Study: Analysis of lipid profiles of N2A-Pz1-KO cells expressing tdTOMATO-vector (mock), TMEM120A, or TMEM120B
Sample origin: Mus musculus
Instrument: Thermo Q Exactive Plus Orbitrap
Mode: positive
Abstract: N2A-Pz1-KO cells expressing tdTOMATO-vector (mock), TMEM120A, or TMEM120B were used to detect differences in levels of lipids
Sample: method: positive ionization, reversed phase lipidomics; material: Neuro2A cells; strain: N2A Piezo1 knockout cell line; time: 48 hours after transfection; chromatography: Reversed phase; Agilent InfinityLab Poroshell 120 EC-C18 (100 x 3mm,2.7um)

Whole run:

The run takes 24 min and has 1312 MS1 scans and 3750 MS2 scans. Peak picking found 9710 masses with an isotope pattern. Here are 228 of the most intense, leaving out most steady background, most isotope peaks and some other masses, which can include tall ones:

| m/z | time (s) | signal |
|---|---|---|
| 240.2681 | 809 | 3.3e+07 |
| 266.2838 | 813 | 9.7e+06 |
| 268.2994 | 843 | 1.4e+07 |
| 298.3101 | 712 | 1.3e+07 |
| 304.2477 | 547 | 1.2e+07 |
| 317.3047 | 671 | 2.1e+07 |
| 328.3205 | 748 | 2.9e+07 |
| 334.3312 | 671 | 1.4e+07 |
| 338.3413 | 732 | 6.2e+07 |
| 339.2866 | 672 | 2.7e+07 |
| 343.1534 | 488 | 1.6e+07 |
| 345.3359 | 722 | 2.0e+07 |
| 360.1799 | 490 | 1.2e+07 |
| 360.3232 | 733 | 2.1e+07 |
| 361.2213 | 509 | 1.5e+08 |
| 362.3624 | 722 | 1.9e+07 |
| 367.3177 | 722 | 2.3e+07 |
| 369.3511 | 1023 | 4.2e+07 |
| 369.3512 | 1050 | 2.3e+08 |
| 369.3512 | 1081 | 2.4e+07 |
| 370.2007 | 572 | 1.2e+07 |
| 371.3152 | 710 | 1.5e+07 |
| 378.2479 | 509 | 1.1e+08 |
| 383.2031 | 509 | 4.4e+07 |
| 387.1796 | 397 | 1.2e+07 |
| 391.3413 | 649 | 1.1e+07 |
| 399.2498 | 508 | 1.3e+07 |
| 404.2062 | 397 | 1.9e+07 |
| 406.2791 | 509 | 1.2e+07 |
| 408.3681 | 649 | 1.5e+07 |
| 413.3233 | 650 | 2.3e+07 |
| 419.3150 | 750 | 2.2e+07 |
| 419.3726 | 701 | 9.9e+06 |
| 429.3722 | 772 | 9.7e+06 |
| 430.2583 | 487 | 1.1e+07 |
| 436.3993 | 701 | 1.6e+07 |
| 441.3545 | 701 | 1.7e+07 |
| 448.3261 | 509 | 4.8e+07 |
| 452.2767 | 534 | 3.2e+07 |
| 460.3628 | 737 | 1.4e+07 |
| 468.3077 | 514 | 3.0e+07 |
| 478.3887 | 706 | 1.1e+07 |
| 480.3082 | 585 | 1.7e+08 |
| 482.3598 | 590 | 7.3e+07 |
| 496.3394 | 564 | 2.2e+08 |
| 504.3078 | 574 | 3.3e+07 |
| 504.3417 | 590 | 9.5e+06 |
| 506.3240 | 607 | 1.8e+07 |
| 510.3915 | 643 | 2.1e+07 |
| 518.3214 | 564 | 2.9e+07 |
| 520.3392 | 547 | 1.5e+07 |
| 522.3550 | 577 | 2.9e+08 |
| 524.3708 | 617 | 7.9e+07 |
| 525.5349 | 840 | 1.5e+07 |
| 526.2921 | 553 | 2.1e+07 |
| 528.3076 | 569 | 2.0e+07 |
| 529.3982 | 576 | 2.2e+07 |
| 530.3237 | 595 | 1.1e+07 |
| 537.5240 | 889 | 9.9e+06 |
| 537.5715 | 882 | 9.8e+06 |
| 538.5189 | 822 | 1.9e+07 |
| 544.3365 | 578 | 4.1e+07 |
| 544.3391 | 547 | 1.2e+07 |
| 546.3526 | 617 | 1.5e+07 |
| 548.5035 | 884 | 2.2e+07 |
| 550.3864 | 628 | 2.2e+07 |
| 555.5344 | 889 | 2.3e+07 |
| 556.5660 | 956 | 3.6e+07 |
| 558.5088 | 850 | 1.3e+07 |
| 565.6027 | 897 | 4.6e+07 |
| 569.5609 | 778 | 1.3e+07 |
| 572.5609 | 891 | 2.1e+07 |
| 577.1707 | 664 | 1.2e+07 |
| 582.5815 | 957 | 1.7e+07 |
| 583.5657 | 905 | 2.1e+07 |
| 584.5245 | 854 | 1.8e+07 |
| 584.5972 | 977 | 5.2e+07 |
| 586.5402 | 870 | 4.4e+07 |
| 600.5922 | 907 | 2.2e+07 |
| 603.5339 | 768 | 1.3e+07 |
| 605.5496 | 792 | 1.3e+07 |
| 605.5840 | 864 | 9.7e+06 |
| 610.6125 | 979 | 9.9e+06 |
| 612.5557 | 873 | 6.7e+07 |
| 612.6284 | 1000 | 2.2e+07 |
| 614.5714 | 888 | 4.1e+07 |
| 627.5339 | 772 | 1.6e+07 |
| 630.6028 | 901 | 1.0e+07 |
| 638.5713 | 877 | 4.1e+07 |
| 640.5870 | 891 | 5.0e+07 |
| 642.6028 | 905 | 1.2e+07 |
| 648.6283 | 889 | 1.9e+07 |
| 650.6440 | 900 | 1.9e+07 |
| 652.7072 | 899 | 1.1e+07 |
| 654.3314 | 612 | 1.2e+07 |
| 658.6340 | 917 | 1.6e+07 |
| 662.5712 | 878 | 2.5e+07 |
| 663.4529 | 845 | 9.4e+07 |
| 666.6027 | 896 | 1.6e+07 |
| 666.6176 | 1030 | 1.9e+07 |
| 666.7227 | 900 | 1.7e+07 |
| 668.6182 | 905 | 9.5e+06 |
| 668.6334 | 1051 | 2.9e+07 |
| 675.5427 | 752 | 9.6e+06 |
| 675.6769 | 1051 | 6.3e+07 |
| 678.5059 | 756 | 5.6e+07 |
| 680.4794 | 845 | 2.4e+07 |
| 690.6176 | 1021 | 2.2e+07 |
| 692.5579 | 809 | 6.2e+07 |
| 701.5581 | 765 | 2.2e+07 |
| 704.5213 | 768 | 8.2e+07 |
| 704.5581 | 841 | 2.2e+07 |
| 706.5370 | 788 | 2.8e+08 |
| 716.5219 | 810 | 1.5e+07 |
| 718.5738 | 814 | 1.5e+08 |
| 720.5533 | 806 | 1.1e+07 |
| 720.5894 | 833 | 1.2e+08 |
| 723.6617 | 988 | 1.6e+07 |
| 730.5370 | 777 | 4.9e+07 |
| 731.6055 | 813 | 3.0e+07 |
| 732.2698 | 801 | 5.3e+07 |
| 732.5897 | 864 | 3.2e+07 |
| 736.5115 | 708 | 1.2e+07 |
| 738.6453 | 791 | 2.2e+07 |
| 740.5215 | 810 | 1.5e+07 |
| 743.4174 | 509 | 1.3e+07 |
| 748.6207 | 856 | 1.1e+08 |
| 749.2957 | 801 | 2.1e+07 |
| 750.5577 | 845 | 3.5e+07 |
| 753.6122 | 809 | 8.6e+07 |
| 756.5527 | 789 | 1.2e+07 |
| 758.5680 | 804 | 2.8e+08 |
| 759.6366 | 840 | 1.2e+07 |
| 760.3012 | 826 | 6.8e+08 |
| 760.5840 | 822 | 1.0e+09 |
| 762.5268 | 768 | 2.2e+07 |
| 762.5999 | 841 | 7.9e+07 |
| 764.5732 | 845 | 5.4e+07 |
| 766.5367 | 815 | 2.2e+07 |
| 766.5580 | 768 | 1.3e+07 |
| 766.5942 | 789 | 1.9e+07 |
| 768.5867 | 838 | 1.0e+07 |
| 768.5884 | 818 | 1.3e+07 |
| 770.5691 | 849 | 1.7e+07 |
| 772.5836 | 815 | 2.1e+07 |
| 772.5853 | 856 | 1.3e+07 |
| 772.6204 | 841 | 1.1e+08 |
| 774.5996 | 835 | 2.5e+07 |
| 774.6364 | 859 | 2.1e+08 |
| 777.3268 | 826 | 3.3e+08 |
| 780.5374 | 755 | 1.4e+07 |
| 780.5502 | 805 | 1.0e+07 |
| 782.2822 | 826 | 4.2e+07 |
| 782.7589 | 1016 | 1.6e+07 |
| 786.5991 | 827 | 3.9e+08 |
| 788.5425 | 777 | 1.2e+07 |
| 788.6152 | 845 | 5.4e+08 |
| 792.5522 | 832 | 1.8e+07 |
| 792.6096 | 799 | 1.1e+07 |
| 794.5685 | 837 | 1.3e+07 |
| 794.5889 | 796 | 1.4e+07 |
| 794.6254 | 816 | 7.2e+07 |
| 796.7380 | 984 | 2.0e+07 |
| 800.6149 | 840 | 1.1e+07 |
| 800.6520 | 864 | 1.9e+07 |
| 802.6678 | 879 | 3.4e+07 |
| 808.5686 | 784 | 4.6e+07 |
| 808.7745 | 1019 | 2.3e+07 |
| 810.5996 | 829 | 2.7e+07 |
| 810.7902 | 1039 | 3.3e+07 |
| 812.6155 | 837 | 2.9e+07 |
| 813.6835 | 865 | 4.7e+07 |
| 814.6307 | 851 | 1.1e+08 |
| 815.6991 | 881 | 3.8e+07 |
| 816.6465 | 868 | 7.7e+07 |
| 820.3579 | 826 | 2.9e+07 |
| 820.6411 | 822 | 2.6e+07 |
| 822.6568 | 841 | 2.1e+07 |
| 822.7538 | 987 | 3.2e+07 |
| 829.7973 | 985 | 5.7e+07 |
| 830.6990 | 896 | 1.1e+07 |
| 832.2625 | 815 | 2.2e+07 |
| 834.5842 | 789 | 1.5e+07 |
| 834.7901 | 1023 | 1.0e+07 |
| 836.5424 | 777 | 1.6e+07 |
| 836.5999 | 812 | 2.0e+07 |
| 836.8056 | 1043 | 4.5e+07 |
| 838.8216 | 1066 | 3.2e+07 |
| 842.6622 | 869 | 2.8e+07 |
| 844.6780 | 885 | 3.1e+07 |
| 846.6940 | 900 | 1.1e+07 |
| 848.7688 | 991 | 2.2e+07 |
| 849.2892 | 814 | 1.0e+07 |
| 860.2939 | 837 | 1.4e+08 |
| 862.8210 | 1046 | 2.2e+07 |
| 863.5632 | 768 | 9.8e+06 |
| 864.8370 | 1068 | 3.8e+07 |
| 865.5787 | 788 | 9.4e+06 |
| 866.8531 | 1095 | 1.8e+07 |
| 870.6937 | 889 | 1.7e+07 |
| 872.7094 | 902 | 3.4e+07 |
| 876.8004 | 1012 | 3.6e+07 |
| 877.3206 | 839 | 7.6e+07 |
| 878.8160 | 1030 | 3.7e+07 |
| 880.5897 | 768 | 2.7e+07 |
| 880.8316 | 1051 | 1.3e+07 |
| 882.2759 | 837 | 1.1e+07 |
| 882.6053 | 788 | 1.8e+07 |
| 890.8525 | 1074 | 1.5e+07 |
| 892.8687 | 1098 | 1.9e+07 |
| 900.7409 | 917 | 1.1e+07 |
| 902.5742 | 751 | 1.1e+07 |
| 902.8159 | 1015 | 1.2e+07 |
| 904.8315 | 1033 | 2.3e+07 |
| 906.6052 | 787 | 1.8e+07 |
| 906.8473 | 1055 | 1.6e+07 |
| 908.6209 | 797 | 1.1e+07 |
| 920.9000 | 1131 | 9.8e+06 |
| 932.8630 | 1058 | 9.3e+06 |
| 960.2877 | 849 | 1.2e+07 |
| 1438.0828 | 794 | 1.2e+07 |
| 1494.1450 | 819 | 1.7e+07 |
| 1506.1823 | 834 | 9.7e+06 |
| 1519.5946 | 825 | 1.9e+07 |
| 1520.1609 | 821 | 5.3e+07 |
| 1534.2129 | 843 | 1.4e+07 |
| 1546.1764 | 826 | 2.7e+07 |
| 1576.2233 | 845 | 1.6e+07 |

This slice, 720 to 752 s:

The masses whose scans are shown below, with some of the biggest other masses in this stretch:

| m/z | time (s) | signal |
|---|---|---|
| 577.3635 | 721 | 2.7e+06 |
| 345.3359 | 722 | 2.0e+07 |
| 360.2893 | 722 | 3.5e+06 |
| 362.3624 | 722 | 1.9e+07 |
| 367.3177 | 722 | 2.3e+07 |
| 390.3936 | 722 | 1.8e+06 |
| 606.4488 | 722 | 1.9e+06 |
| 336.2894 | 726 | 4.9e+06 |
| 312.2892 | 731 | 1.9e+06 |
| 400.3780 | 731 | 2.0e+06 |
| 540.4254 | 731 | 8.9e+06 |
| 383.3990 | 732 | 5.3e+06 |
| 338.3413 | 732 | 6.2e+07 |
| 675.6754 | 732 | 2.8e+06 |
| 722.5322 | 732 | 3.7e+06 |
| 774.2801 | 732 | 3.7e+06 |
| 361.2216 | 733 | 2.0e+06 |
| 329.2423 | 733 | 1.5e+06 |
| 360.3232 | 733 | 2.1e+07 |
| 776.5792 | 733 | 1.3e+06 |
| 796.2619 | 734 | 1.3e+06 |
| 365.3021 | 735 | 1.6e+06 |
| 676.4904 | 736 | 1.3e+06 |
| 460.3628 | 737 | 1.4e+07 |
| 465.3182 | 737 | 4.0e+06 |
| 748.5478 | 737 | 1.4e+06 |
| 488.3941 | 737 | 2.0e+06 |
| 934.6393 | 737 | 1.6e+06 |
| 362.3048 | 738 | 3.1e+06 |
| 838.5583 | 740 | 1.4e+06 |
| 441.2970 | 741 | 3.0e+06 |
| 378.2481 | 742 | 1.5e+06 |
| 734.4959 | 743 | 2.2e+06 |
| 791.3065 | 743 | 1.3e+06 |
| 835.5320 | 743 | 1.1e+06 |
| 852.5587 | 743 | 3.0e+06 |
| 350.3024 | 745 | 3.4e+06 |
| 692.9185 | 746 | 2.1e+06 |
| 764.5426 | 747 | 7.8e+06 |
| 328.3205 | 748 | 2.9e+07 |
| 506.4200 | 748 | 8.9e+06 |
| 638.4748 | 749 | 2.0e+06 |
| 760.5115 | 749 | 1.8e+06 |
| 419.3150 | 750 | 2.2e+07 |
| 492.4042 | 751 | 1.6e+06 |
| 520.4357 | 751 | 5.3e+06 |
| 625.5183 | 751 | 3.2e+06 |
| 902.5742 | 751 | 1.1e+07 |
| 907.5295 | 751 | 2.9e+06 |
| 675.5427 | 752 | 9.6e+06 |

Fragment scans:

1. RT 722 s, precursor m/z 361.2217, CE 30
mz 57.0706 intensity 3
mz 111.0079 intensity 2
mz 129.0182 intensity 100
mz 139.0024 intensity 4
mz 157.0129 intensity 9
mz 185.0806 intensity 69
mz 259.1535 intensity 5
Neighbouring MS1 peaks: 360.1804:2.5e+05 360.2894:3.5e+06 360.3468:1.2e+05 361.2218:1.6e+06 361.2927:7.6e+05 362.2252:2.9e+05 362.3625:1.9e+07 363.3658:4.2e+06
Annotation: Putatively Tributyl citrate (C18H32O7, [M+H]+): CCCCOC(=O)CC(O)(CC(=O)OCCCC)C(=O)OCCCC. (Organic acids and derivatives > Carboxylic acids and derivatives).
Annotated peaks: 185.0806 C9H13O4+; 157.0129 C6H5O5+; 129.0182 C5H5O4+; 111.0079 C5H3O3+; 57.0706 C4H9+ (*CCCC)

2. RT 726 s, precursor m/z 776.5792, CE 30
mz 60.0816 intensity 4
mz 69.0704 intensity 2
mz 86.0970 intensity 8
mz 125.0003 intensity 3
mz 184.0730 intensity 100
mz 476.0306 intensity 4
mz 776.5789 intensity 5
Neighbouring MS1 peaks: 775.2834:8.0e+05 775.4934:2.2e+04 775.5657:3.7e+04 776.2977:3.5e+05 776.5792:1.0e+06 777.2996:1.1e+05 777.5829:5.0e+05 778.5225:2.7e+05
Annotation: Likely formula C42H82NO9P ([M+H]+, ion C42H83NO9P+). Likely class: Glycerophospholipids.
Annotated peaks: 776.5789 C42H83NO9P+ (precursor); 184.0730 C5H15NO4P+; 86.0970 C5H12N+

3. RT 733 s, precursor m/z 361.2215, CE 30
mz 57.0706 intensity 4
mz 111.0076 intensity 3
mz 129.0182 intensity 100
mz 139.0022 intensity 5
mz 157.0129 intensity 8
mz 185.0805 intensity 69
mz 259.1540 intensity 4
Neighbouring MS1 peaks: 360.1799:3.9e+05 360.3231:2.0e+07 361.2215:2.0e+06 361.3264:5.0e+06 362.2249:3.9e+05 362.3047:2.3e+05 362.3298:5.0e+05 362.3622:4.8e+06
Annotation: Level 2: Tributyl citrate | C18H32O7 | [M+H]+ | CCCCOC(=O)CC(O)(CC(=O)OCCCC)C(=O)OCCCC. Compound class: Carboxylic acids and derivatives.
Annotated peaks: 185.0805 C9H13O4+; 157.0129 C6H5O5+; 129.0182 C5H5O4+; 111.0076 C5H3O3+; 57.0706 C4H9+ (*CCCC)

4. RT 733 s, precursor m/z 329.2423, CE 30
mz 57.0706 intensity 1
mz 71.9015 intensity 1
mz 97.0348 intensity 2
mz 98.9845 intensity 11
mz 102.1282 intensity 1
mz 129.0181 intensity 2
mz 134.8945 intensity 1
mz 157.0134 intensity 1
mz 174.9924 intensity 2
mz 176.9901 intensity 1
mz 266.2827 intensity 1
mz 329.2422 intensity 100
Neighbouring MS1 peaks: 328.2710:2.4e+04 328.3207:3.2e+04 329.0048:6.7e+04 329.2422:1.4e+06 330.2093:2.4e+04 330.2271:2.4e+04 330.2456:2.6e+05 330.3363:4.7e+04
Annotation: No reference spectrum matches. Formula: undetermined. By mass alone: 102.1282 C6H16N+.

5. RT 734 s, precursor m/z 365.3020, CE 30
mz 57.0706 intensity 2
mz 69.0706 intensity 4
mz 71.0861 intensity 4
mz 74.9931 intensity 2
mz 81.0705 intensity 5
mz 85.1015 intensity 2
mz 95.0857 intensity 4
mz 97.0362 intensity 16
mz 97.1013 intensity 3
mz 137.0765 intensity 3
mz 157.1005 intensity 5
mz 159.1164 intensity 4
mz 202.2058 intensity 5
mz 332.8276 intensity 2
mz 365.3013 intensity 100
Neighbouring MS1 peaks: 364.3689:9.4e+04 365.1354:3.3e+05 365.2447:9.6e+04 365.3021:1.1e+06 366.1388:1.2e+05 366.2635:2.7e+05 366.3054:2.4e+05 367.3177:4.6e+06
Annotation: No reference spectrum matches. Formula: undetermined. By mass alone: 97.1013 C7H13+, 95.0857 C7H11+, 85.1015 C6H13+, 81.0705 C6H9+, 71.0861 C5H11+.

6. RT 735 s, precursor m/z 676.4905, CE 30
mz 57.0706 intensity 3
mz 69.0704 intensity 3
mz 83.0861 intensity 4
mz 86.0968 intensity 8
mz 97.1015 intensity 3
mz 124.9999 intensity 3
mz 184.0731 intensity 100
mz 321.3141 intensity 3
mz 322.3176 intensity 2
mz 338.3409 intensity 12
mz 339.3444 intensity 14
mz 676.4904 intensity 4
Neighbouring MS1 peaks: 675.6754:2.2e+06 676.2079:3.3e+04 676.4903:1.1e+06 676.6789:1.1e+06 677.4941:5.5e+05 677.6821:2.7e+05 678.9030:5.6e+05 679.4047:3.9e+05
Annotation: Likely formula C36H70NO8P ([M+H]+, ion C36H71NO8P+). Likely class: Glycerophospholipids. The spectrum may be mixed.
Annotated peaks: 676.4904 C36H71NO8P+ (precursor); 184.0731 C5H15NO4P+; 86.0968 C5H12N+

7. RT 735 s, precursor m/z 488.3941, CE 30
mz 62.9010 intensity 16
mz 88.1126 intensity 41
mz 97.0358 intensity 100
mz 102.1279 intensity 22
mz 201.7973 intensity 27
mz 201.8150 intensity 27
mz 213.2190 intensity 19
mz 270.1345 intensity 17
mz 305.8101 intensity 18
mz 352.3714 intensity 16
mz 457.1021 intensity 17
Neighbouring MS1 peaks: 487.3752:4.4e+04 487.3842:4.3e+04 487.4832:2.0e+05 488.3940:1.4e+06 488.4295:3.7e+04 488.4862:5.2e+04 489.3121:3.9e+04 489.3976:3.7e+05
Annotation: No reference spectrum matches. Formula: undetermined. By mass alone: 102.1279 C6H16N+, 88.1126 C5H14N+.

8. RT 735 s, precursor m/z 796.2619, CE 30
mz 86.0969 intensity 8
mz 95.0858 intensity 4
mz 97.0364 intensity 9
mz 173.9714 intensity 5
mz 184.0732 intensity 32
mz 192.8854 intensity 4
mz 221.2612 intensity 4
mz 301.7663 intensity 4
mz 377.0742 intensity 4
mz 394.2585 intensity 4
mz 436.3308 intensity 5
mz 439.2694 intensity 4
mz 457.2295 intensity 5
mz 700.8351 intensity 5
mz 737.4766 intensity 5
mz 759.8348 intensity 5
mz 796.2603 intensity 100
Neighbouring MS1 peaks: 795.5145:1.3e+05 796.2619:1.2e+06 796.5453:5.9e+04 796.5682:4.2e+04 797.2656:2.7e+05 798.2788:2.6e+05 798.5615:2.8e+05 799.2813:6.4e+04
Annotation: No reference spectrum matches. Formula: undetermined. By mass alone: 95.0858 C7H11+, 86.0969 C5H12N+.

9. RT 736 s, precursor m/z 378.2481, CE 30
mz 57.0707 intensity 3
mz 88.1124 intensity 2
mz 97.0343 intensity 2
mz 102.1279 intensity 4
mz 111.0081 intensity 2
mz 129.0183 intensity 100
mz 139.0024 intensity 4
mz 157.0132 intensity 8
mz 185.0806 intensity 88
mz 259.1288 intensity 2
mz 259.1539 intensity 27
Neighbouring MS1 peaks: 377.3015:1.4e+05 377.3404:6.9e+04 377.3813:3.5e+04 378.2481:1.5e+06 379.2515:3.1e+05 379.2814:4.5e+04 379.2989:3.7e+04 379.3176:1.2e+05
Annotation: C18H32O7, seen as [M+NH4]+. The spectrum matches Tributyl citrate, CCCCOC(=O)CC(O)(CC(=O)OCCCC)C(=O)OCCCC (MSI level 2). Belongs to Organic acids and derivatives > Carboxylic acids and derivatives.
Annotated peaks: 259.1539 C13H23O5+; 185.0806 C9H13O4+; 157.0132 C6H5O5+; 129.0183 C5H5O4+; 111.0081 C5H3O3+; 57.0707 C4H9+ (*CCCC)

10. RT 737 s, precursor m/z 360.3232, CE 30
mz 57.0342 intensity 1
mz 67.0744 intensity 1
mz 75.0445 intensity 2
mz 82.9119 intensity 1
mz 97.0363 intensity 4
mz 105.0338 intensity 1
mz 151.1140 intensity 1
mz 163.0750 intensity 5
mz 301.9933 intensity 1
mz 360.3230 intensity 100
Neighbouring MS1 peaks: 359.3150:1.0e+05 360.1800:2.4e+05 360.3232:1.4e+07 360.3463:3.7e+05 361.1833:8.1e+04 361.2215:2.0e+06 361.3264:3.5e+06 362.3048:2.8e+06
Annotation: Ion formula C22H43NNaO+; adduct and structure open. Another ion of the same compound would help confirm this.

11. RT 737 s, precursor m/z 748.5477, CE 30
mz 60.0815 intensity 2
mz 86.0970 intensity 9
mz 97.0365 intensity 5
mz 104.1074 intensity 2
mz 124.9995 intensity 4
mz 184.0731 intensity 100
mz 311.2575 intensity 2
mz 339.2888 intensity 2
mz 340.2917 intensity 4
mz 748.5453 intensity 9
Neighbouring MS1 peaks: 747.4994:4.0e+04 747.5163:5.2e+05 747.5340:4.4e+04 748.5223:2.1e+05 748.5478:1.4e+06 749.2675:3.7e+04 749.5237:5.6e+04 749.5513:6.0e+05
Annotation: Tentatively the lipid PS O-34:1 (C40H78NO9P, [M+H]+).
Annotated peaks: 748.5453 C40H79NO9P+ (precursor); 184.0731 C5H15NO4P+; 86.0970 C5H12N+

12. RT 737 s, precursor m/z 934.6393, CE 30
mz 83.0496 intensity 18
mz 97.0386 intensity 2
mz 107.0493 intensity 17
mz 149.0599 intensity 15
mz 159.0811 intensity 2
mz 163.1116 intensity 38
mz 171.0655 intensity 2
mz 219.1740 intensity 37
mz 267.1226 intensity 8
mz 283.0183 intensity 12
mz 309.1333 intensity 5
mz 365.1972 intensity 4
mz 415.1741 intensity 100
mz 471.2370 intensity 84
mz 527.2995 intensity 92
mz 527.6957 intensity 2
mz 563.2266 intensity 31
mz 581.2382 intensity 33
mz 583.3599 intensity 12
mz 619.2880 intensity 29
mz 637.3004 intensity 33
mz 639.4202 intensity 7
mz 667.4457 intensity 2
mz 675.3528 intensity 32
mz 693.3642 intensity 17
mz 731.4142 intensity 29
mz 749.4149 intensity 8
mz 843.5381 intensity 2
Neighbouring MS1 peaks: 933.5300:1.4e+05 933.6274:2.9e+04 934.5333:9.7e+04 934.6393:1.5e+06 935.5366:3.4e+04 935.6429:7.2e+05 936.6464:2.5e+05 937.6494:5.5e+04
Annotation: Best ion formula, uncertain: C56H88NO10+.

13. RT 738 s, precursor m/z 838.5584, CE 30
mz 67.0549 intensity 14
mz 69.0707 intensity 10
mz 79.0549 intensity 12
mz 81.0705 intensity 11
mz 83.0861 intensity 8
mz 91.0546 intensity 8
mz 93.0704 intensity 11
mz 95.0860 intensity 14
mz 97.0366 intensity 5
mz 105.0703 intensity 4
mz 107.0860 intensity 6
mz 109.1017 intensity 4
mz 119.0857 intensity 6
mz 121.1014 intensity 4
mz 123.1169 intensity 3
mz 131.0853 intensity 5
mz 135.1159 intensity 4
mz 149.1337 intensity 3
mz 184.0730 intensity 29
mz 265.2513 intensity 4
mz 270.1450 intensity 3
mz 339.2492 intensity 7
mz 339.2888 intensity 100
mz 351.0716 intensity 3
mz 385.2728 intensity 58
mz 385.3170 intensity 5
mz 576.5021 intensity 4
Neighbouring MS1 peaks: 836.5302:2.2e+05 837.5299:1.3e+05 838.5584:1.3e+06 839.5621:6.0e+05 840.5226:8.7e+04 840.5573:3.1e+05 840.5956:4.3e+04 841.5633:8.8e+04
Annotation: Ion formula C46H81NO10P+; adduct and structure open. Likely class: Glycerophospholipids.
Annotated peaks: 385.2728 C18H42O6P+; 184.0730 C5H15NO4P+; 131.0853 C10H11+; 121.1014 C9H13+; 119.0857 C9H11+; 109.1017 C8H13+; 107.0860 C8H11+; 105.0703 C8H9+; 95.0860 C7H11+; 93.0704 C7H9+; 91.0546 C7H7+; 83.0861 C6H11+; 81.0705 C6H9+; 79.0549 C6H7+; 69.0707 C5H9+; 67.0549 C5H7+

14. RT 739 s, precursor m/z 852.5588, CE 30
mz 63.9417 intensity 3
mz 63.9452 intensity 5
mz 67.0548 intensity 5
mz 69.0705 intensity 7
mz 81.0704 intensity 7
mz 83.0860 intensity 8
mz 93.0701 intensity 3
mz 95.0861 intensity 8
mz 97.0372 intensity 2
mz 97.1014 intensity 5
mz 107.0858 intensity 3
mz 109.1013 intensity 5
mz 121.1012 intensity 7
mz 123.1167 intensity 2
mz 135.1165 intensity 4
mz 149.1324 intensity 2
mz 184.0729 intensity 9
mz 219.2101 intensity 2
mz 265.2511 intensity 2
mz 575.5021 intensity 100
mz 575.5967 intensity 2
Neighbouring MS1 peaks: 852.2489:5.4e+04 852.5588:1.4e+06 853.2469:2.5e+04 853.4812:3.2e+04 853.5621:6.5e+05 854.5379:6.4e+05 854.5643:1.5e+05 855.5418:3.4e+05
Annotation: [M+NH4]+ of PI 34:2, C43H79O13P (rule-based lipid annotation).
Annotated peaks: 135.1165 C10H15+; 121.1012 C9H13+; 109.1013 C8H13+; 97.1014 C7H13+; 95.0861 C7H11+; 83.0860 C6H11+; 81.0704 C6H9+; 69.0705 C5H9+; 67.0548 C5H7+

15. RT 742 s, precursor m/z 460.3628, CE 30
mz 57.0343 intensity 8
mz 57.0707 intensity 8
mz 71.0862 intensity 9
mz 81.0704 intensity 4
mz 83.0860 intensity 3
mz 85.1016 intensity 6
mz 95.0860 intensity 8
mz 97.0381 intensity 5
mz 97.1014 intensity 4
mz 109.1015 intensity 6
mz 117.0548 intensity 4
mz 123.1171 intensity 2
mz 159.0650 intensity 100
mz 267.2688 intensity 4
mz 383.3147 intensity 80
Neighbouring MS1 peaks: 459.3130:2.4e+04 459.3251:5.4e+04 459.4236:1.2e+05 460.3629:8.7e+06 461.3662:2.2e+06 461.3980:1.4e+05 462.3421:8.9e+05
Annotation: Best ion formula, uncertain: C25H50NO6+.
Annotated peaks: 159.0650 C7H11O4+; 109.1015 C8H13+; 97.1014 C7H13+; 95.0860 C7H11+; 85.1016 C6H13+; 71.0862 C5H11+; 57.0707 C4H9+; 57.0343 C3H5O+

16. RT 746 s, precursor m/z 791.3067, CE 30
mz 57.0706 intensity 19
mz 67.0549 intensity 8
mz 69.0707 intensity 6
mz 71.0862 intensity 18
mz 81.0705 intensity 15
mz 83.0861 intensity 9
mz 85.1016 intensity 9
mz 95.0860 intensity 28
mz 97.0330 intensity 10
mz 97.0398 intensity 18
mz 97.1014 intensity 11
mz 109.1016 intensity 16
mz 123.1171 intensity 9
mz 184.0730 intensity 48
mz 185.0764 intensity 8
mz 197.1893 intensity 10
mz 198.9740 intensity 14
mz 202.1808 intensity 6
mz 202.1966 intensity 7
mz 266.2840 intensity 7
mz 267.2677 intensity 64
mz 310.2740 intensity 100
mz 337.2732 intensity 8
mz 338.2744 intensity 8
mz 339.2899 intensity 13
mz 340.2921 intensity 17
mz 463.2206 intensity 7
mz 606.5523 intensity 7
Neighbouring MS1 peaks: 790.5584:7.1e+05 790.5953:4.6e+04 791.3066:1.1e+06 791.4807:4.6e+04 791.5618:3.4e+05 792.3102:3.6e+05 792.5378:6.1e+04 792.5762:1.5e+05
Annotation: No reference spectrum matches. Formula: undetermined. By mass alone: 123.1171 C9H15+, 109.1016 C8H13+, 97.1014 C7H13+, 97.0398 C4H5N2O+, 95.0860 C7H11+, 85.1016 C6H13+, 83.0861 C6H11+, 81.0705 C6H9+.

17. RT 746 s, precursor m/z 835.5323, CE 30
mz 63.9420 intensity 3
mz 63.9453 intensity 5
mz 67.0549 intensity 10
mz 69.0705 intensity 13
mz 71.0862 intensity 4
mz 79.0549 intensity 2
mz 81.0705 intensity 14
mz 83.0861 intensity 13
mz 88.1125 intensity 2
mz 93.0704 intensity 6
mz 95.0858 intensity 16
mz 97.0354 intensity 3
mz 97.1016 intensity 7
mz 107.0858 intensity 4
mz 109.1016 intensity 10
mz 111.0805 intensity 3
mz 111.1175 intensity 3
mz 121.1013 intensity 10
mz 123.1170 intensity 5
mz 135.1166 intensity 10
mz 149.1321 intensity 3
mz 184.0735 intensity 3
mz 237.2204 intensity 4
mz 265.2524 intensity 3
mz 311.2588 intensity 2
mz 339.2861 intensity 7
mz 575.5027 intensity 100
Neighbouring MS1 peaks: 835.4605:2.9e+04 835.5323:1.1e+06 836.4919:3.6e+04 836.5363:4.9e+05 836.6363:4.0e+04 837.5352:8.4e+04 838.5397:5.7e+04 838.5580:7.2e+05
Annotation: Comes out with scan 14, and together they fit one molecule, C43H79O13P, as [M+NH4]+ there and [M+H]+ here. The ion is then C43H80O13P+.

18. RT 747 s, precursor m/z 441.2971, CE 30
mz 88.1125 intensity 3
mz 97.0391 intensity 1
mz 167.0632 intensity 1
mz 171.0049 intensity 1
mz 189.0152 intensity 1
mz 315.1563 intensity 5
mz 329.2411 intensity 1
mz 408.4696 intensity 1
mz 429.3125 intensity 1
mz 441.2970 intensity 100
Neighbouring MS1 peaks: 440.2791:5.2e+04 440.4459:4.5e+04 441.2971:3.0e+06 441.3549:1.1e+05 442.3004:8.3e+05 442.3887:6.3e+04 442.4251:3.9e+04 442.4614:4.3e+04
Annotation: Ion formula C26H42NaO4+; adduct and structure open. Another ion of the same compound would help confirm this.

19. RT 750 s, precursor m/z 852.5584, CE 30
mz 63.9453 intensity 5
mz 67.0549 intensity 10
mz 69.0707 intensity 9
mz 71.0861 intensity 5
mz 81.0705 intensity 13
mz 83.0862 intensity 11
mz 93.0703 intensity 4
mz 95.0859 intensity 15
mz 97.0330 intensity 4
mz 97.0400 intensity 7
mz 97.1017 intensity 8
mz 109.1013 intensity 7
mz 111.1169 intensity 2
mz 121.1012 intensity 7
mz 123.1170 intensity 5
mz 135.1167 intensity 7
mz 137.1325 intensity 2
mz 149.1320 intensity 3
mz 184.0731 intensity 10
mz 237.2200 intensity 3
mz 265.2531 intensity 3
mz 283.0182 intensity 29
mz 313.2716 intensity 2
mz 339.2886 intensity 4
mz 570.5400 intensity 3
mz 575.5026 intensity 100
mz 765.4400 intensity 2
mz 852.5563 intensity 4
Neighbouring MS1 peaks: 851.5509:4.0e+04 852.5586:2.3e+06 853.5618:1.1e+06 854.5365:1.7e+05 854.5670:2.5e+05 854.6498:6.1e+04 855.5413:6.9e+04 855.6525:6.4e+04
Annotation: Ion formula C43H83NO13P+; adduct and structure open.

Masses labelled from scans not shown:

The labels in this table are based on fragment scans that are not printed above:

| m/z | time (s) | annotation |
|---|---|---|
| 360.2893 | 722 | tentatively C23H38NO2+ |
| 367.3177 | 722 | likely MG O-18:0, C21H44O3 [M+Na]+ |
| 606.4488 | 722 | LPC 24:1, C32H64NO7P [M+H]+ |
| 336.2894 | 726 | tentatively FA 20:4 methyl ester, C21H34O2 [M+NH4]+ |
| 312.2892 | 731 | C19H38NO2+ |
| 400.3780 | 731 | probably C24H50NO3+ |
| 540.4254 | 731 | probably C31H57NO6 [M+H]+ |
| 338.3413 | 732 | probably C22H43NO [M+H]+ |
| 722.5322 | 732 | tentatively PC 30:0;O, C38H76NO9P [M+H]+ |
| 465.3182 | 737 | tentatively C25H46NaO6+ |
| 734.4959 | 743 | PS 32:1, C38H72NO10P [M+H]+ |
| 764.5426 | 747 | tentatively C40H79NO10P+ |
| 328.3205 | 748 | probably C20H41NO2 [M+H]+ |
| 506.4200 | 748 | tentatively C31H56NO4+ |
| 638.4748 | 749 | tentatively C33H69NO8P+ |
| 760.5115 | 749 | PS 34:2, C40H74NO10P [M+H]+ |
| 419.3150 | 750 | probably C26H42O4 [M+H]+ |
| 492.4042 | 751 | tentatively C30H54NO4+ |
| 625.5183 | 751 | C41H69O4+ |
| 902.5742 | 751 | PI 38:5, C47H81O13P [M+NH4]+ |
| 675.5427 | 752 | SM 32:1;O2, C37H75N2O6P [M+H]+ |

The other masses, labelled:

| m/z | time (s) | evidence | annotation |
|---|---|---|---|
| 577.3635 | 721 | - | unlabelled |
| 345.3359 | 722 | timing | probably [M+H]+ of the molecule that gives 367.3177 (likely MG O-18:0) |
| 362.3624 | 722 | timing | probably [M+NH4]+ of the molecule that gives 367.3177 (likely MG O-18:0) |
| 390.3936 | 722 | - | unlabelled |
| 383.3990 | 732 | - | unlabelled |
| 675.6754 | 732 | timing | probably [2M+H]+ of the molecule that gives 338.3413 (C22H43NO) |
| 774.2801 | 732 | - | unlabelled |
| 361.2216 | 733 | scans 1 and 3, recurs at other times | putatively Tributyl citrate, C18H32O7 [M+H]+, usually a lab contaminant (perhaps background, or a peak's tail) |
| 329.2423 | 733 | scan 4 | unlabelled |
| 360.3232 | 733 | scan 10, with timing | probably [M+Na]+ of the molecule that gives 338.3413 (C22H43NO) |
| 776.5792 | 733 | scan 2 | probably C42H82NO9P [M+H]+ |
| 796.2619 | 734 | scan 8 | unlabelled |
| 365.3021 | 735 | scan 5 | unlabelled |
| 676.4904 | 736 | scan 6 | probably C36H70NO8P [M+H]+ (the spectrum may be mixed) |
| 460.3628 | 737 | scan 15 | tentatively C25H50NO6+ |
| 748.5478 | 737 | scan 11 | tentatively PS O-34:1, C40H78NO9P [M+H]+ |
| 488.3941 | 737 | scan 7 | unlabelled |
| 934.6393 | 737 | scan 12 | tentatively C56H88NO10+ |
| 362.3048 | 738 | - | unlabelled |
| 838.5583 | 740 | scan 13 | C46H81NO10P+ |
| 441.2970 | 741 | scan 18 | probably C26H42NaO4+ |
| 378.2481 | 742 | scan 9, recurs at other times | putatively Tributyl citrate, C18H32O7 [M+NH4]+, usually a lab contaminant (perhaps background, or a peak's tail) |
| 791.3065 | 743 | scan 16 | unlabelled |
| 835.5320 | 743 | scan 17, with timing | probably [M+H]+ of the molecule that gives 852.5587 (PI 34:2) |
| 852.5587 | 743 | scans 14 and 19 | PI 34:2, C43H79O13P [M+NH4]+ |
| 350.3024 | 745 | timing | probably [M+Na]+ of the molecule that gives 328.3205 (C20H41NO2) |
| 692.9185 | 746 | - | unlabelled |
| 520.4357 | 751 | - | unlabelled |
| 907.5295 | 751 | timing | probably [M+Na]+ of the molecule that gives 902.5742 (PI 38:5) |

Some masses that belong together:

- At 722 s, 3 masses probably come from one molecule, likely MG O-18:0 (C21H44O3): 367.3177 [M+Na]+, 345.3359 [M+H]+ and 362.3624 [M+NH4]+.
- At 732 s, 3 masses probably come from one molecule, C22H43NO: 338.3413 [M+H]+, 360.3232 [M+Na]+ and 675.6754 [2M+H]+.
- At 743 s, 2 masses probably come from one molecule, PI 34:2 (C43H79O13P): 852.5587 [M+NH4]+ and 835.5320 [M+H]+.
- At 748 s, 2 masses probably come from one molecule, C20H41NO2: 328.3205 [M+H]+ and 350.3024 [M+Na]+.
- At 751 s, 2 masses probably come from one molecule, PI 38:5 (C47H81O13P): 902.5742 [M+NH4]+ and 907.5295 [M+Na]+.